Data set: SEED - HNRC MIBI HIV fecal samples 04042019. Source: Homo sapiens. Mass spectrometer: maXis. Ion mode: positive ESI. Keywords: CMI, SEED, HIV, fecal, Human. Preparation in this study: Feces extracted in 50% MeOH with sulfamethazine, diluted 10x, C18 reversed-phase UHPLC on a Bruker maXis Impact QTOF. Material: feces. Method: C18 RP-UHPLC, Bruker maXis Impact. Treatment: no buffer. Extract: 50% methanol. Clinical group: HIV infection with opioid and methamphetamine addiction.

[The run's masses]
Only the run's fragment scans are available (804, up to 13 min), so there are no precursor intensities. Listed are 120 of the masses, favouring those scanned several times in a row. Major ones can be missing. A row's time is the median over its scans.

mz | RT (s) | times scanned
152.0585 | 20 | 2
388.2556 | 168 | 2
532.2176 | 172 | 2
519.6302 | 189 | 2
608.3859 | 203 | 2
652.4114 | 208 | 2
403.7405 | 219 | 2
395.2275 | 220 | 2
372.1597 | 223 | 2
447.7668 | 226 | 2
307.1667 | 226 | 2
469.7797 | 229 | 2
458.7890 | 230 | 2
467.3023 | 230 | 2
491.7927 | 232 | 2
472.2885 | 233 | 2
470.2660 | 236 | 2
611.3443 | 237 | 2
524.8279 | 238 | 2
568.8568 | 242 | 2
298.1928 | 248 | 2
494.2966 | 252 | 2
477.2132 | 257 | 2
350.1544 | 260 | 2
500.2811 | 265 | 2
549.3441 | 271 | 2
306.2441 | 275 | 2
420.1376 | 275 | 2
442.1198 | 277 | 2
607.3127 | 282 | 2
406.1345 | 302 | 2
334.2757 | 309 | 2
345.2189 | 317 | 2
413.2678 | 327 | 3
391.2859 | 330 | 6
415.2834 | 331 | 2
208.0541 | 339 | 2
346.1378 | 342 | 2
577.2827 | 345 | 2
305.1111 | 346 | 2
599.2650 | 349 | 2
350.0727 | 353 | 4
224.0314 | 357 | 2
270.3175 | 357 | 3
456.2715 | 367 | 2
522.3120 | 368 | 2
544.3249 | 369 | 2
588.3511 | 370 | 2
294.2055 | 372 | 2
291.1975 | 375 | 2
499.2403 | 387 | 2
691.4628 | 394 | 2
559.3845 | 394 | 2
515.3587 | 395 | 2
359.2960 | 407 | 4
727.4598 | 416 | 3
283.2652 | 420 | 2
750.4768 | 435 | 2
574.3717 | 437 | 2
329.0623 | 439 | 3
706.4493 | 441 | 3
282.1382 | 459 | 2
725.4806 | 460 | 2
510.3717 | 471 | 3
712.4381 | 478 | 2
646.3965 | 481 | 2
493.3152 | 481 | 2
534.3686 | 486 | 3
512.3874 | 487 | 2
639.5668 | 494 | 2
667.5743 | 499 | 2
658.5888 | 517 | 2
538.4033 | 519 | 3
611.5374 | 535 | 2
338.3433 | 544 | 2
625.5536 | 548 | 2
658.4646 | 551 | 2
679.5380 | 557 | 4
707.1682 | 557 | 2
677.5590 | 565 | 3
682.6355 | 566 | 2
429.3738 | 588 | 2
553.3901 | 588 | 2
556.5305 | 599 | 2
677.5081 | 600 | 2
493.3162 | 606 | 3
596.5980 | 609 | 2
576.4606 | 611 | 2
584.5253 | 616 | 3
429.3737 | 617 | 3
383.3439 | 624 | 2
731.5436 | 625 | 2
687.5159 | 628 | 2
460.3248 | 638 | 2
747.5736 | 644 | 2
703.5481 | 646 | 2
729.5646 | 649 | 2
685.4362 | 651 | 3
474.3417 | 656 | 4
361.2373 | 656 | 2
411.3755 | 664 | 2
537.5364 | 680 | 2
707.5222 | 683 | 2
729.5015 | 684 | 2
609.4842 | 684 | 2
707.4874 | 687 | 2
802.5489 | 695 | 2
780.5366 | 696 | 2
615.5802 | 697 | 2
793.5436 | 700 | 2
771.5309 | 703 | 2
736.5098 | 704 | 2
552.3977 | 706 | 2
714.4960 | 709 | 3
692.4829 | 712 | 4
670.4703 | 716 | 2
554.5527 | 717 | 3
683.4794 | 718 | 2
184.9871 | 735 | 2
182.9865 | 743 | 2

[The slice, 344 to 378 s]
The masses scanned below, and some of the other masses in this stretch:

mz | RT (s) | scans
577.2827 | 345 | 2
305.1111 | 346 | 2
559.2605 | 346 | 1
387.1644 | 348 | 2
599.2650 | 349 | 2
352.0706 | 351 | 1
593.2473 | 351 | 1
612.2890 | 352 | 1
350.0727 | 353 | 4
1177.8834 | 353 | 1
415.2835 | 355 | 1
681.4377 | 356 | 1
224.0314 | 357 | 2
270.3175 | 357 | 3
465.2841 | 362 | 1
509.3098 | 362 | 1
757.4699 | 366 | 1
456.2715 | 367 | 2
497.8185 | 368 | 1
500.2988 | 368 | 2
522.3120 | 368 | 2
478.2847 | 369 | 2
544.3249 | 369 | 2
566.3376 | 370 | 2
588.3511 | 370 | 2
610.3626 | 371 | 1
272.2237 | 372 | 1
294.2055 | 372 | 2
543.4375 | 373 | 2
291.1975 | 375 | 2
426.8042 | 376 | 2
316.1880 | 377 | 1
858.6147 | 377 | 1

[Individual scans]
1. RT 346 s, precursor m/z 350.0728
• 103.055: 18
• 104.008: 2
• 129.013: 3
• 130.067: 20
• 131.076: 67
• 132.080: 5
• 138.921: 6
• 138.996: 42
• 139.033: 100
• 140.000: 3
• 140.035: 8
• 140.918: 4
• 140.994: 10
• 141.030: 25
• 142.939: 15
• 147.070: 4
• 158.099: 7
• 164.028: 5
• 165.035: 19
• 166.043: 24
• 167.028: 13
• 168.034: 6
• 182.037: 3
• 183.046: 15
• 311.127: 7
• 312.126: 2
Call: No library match. Tentative formulas, best first: C15H17N3O3PS+ 0.11. Low-mass fragments fit 158.099 C11H12N+, 141.030 C5H5N2O3+, 130.067 C9H8N+. Often a marker: 130.067 (indole methylene); isomers are possible.

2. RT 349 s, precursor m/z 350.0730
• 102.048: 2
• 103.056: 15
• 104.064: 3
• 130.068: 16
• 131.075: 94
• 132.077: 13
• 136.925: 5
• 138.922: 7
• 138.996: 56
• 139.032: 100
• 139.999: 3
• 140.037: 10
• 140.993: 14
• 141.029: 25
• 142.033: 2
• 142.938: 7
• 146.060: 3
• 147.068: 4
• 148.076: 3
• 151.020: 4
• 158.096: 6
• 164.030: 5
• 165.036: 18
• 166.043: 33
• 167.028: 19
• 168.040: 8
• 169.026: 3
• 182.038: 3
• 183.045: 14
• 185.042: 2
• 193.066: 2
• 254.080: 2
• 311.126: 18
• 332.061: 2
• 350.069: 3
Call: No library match. No confident formula. Low-mass fragments fit 141.029 C5H5N2O3+, 103.056 C8H7+.

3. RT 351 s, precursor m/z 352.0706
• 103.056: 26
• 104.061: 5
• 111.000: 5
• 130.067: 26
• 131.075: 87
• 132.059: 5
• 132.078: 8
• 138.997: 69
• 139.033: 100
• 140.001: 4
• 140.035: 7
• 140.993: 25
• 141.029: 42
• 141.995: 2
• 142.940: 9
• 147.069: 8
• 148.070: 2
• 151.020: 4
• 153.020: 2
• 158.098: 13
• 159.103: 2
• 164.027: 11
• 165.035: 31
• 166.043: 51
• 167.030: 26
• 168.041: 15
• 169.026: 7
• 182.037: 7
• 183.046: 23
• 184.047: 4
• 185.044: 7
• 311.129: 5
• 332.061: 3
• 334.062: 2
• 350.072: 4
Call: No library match. No confident formula. Low-mass fragments fit 168.041 C6H6N3O3+, 158.098 C11H12N+, 130.067 C9H8N+, 103.056 C8H7+. Often a marker: 130.067 (indole methylene); isomers are possible.

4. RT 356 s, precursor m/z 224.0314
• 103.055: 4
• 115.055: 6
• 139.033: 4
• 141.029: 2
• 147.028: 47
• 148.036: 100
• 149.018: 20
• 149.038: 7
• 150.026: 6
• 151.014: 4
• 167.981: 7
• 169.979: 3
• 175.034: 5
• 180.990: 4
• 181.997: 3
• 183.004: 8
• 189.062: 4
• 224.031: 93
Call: The ion is C11H11ClNS+.
Assigned peaks:
  103.055: C8H7+ (C3H4ClNS lost)
  115.055: C9H7+ (C2H4ClNS lost)
  147.028: C9H7S+ (C2H4ClN lost)
  149.018: C9H6Cl+ (C2H5NS lost)
  175.034: C11H8Cl+ (H3NS lost)
  183.004: C9H8ClS+ (C2H3N lost)
  224.031: C11H11ClNS+ (precursor)

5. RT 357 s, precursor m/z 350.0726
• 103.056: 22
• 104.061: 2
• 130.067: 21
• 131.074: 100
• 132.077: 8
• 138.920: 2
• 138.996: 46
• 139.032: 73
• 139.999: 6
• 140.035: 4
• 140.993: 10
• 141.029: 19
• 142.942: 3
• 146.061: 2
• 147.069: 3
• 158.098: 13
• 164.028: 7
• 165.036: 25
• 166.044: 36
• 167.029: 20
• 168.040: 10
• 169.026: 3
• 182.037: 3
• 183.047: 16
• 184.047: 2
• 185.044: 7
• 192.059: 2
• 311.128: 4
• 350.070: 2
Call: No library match. No confident formula. Low-mass fragments fit 158.098 C11H12N+, 141.029 C5H5N2O3+, 130.067 C9H8N+, 103.056 C8H7+. Often a marker: 130.067 (indole methylene); isomers are possible.

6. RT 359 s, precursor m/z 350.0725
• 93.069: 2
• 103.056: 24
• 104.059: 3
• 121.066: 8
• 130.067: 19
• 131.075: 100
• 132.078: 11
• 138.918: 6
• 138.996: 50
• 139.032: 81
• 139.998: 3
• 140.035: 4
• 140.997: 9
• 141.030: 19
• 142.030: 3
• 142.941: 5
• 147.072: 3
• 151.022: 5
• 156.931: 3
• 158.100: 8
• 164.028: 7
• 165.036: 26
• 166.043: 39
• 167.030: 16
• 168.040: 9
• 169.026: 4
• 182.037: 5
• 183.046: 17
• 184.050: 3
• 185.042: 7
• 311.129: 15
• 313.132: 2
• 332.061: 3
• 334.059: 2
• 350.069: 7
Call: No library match. No confident formula. Low-mass fragments fit 141.030 C5H5N2O3+, 130.067 C9H8N+, 103.056 C8H7+. Often a marker: 130.067 (indole methylene); isomers are possible.

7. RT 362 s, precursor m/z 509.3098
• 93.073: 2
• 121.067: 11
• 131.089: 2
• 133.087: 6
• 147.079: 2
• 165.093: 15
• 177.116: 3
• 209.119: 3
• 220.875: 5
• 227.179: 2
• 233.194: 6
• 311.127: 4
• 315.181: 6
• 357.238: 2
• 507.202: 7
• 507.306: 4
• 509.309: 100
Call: Ion C26H46NaO8+, likely [M+Na]+ of C26H46O8; structure open. Another ion of the same compound would help confirm this.
Assigned peaks:
  121.067: C8H9O+
  133.087: C6H13O3+
  147.079: C8H12NaO+
  165.093: C10H13O2+
  209.119: C12H17O3+
  233.194: C16H25O+

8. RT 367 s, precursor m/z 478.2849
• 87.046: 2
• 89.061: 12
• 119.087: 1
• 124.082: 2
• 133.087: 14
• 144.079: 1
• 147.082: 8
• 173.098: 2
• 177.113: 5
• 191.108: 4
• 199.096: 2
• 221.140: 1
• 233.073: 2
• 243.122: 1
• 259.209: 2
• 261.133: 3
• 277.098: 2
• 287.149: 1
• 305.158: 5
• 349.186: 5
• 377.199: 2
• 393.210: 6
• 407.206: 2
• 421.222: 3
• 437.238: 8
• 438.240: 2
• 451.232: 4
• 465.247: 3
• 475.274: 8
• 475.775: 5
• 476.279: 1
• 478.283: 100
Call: Ion formula probably C26H40NO7+. This spectrum alone may not be enough to confirm it.
Assigned peaks:
  87.046: C4H7O2+
  119.087: C9H11+
  147.082: C10H11O+
  173.098: C12H13O+
  191.108: C12H15O2+
  259.209: C18H27O+
  349.186: C23H25O3+
  377.199: C21H29O6+ (C5H11NO lost)
  393.210: C25H29O4+
Candidates for C26H39NO7 [M+H]+, with the chance of each:
  CC(=O)OC(C)C=CC(=O)NC1CC(C)C(CC=C(C)C=CC2OCCC3(CO3)C2O)OC1C: 19%
  not listed: 81%

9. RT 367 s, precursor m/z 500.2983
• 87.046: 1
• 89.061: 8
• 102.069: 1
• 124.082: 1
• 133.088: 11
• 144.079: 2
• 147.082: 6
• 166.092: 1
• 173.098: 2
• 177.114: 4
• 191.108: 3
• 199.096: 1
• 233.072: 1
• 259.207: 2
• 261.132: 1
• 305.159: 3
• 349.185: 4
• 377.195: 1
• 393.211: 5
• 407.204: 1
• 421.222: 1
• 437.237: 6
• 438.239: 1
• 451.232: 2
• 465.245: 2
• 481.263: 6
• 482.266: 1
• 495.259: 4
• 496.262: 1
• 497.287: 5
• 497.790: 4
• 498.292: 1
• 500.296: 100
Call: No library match. No confident formula. Low-mass fragments fit 89.061 C4H9O2+, 87.046 C4H7O2+. Often a marker: 89.061 (polyethylene glycol unit); isomers are possible.

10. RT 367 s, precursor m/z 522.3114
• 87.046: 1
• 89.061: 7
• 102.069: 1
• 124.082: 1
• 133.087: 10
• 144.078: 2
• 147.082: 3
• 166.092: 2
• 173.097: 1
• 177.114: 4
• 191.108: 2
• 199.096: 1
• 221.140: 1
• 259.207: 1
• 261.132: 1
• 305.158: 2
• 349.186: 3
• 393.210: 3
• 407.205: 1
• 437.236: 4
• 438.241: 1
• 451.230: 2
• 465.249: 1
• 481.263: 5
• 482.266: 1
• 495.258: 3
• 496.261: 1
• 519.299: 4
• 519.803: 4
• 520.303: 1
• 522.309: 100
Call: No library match. No confident formula. Low-mass fragments fit 89.061 C4H9O2+, 87.046 C4H7O2+. Often a marker: 89.061 (polyethylene glycol unit); isomers are possible.

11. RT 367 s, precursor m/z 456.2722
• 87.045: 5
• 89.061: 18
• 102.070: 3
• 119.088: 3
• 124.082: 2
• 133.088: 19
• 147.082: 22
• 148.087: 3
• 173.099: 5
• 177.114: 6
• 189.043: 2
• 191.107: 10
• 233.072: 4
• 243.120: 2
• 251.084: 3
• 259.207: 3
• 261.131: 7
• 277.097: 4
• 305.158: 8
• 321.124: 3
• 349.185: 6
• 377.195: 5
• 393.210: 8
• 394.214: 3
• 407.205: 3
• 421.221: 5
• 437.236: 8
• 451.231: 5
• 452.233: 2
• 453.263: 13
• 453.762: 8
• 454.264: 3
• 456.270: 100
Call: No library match. No confident formula. Low-mass fragments fit 89.061 C4H9O2+, 87.045 C4H7O2+. Often a marker: 89.061 (polyethylene glycol unit); isomers are possible.

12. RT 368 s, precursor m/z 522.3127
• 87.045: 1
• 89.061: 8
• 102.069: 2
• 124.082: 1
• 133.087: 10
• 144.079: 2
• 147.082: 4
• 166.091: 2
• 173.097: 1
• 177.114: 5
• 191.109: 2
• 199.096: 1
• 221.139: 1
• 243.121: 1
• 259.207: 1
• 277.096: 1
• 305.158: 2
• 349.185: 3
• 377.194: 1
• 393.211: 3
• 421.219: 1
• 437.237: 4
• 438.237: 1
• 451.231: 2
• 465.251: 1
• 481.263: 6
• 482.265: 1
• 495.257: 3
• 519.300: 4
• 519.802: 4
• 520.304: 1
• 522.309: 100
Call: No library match. No confident formula. Low-mass fragments fit 89.061 C4H9O2+, 87.045 C4H7O2+. Often a marker: 89.061 (polyethylene glycol unit); isomers are possible.

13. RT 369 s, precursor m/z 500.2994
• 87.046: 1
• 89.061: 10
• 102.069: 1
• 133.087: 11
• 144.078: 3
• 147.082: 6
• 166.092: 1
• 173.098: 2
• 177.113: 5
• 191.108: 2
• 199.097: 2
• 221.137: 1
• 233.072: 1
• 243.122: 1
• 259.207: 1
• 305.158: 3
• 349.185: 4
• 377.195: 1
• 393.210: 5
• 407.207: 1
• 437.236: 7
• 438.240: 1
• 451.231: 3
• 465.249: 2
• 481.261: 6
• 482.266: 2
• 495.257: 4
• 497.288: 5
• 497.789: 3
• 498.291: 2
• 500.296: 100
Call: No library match. No confident formula. Low-mass fragments fit 89.061 C4H9O2+, 87.046 C4H7O2+. Often a marker: 89.061 (polyethylene glycol unit); isomers are possible.

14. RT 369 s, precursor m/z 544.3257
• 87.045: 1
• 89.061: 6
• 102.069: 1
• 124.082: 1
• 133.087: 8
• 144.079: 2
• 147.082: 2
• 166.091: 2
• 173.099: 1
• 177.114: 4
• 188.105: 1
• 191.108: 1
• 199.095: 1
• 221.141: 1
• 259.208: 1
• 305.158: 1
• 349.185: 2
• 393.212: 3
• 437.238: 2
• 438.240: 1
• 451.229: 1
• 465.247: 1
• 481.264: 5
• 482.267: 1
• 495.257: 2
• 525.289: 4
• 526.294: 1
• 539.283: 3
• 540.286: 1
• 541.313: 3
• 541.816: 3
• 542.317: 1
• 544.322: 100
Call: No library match. No confident formula. Low-mass fragments fit 89.061 C4H9O2+, 87.045 C4H7O2+. Often a marker: 89.061 (polyethylene glycol unit); isomers are possible.

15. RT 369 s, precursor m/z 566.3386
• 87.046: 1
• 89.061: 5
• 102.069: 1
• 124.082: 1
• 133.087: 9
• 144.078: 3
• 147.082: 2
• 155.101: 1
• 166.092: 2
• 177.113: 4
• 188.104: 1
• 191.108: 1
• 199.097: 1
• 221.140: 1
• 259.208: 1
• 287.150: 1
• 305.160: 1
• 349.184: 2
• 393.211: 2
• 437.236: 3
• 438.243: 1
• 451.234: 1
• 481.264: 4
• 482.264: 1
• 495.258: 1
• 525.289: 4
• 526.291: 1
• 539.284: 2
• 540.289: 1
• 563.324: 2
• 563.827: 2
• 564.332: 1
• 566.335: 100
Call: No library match. No confident formula. Low-mass fragments fit 89.061 C4H9O2+, 87.046 C4H7O2+. Often a marker: 89.061 (polyethylene glycol unit); isomers are possible.

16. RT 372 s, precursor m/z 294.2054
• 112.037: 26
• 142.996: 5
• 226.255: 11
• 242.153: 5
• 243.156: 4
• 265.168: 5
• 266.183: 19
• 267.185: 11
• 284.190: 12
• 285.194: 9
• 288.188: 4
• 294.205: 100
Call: [M+Na]+ of C15H29NO3; probably N-Dodecanoyl-N-methylglycine, CCCCCCCCCCCC(=O)N(C)CC(=O)O or a near isomer.

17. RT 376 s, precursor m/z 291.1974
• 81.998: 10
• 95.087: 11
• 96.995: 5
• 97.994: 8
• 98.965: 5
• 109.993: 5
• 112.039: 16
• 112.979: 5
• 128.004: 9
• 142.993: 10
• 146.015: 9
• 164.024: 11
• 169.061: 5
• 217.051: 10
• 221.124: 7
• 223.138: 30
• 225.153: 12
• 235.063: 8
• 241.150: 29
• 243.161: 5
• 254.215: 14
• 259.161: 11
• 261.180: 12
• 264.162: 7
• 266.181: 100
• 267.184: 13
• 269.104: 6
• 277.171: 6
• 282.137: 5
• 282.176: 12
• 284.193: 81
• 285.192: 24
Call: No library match. No confident formula. Precursor loses C5H8 to 223.138. Low-mass fragments fit 95.087 C7H11+.

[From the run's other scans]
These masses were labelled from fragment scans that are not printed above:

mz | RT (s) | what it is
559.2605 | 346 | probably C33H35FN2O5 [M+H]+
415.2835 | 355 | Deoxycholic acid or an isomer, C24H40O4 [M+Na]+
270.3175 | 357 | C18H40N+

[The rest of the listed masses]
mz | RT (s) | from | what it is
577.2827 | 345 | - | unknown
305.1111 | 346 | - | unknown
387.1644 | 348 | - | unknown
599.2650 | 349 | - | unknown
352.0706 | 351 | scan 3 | unknown
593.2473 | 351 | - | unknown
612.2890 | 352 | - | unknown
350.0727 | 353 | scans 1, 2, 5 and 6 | unknown
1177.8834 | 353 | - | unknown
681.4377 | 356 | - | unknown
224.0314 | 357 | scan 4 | C11H11ClNS+
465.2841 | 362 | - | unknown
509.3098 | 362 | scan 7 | probably C26H46O8 [M+Na]+
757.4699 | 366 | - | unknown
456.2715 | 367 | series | likely a PEG-type polymer or detergent, in a series 44.026 Da apart in neutral mass
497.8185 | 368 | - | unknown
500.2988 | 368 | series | likely a PEG-type polymer or detergent, in a series 44.026 Da apart in neutral mass
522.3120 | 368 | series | likely a PEG-type polymer or detergent, in a series 44.026 Da apart in neutral mass
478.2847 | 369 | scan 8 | tentatively C26H40NO7+, in a PEG-type series, so probably a contaminant
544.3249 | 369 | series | likely a PEG-type polymer or detergent, in a series 44.026 Da apart in neutral mass
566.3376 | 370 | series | likely a PEG-type polymer or detergent, in a series 44.026 Da apart in neutral mass
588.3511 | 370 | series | likely a PEG-type polymer or detergent, in a series 44.026 Da apart in neutral mass
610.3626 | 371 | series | likely a PEG-type polymer or detergent, in a series 44.026 Da apart in neutral mass
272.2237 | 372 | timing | probably [M+H]+ of the molecule that gives 294.2055 (likely N-Dodecanoyl-N-methylglycine or an isomer), usually a lab contaminant
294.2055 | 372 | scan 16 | likely N-Dodecanoyl-N-methylglycine or an isomer, C15H29NO3 [M+Na]+, usually a lab contaminant
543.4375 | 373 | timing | probably [2M+H]+ of the molecule that gives 294.2055 (likely N-Dodecanoyl-N-methylglycine or an isomer), usually a lab contaminant
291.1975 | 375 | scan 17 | unknown
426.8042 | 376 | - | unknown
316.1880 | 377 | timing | probably [M+2Na-H]+ of the molecule that gives 294.2055 (likely N-Dodecanoyl-N-methylglycine or an isomer), usually a lab contaminant
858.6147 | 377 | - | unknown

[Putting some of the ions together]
- At 372 s, 4 masses probably come from one molecule, likely N-Dodecanoyl-N-methylglycine or an isomer (C15H29NO3), usually a lab contaminant: 294.2055 [M+Na]+, 272.2237 [M+H]+, 316.1880 [M+2Na-H]+ and 543.4375 [2M+H]+.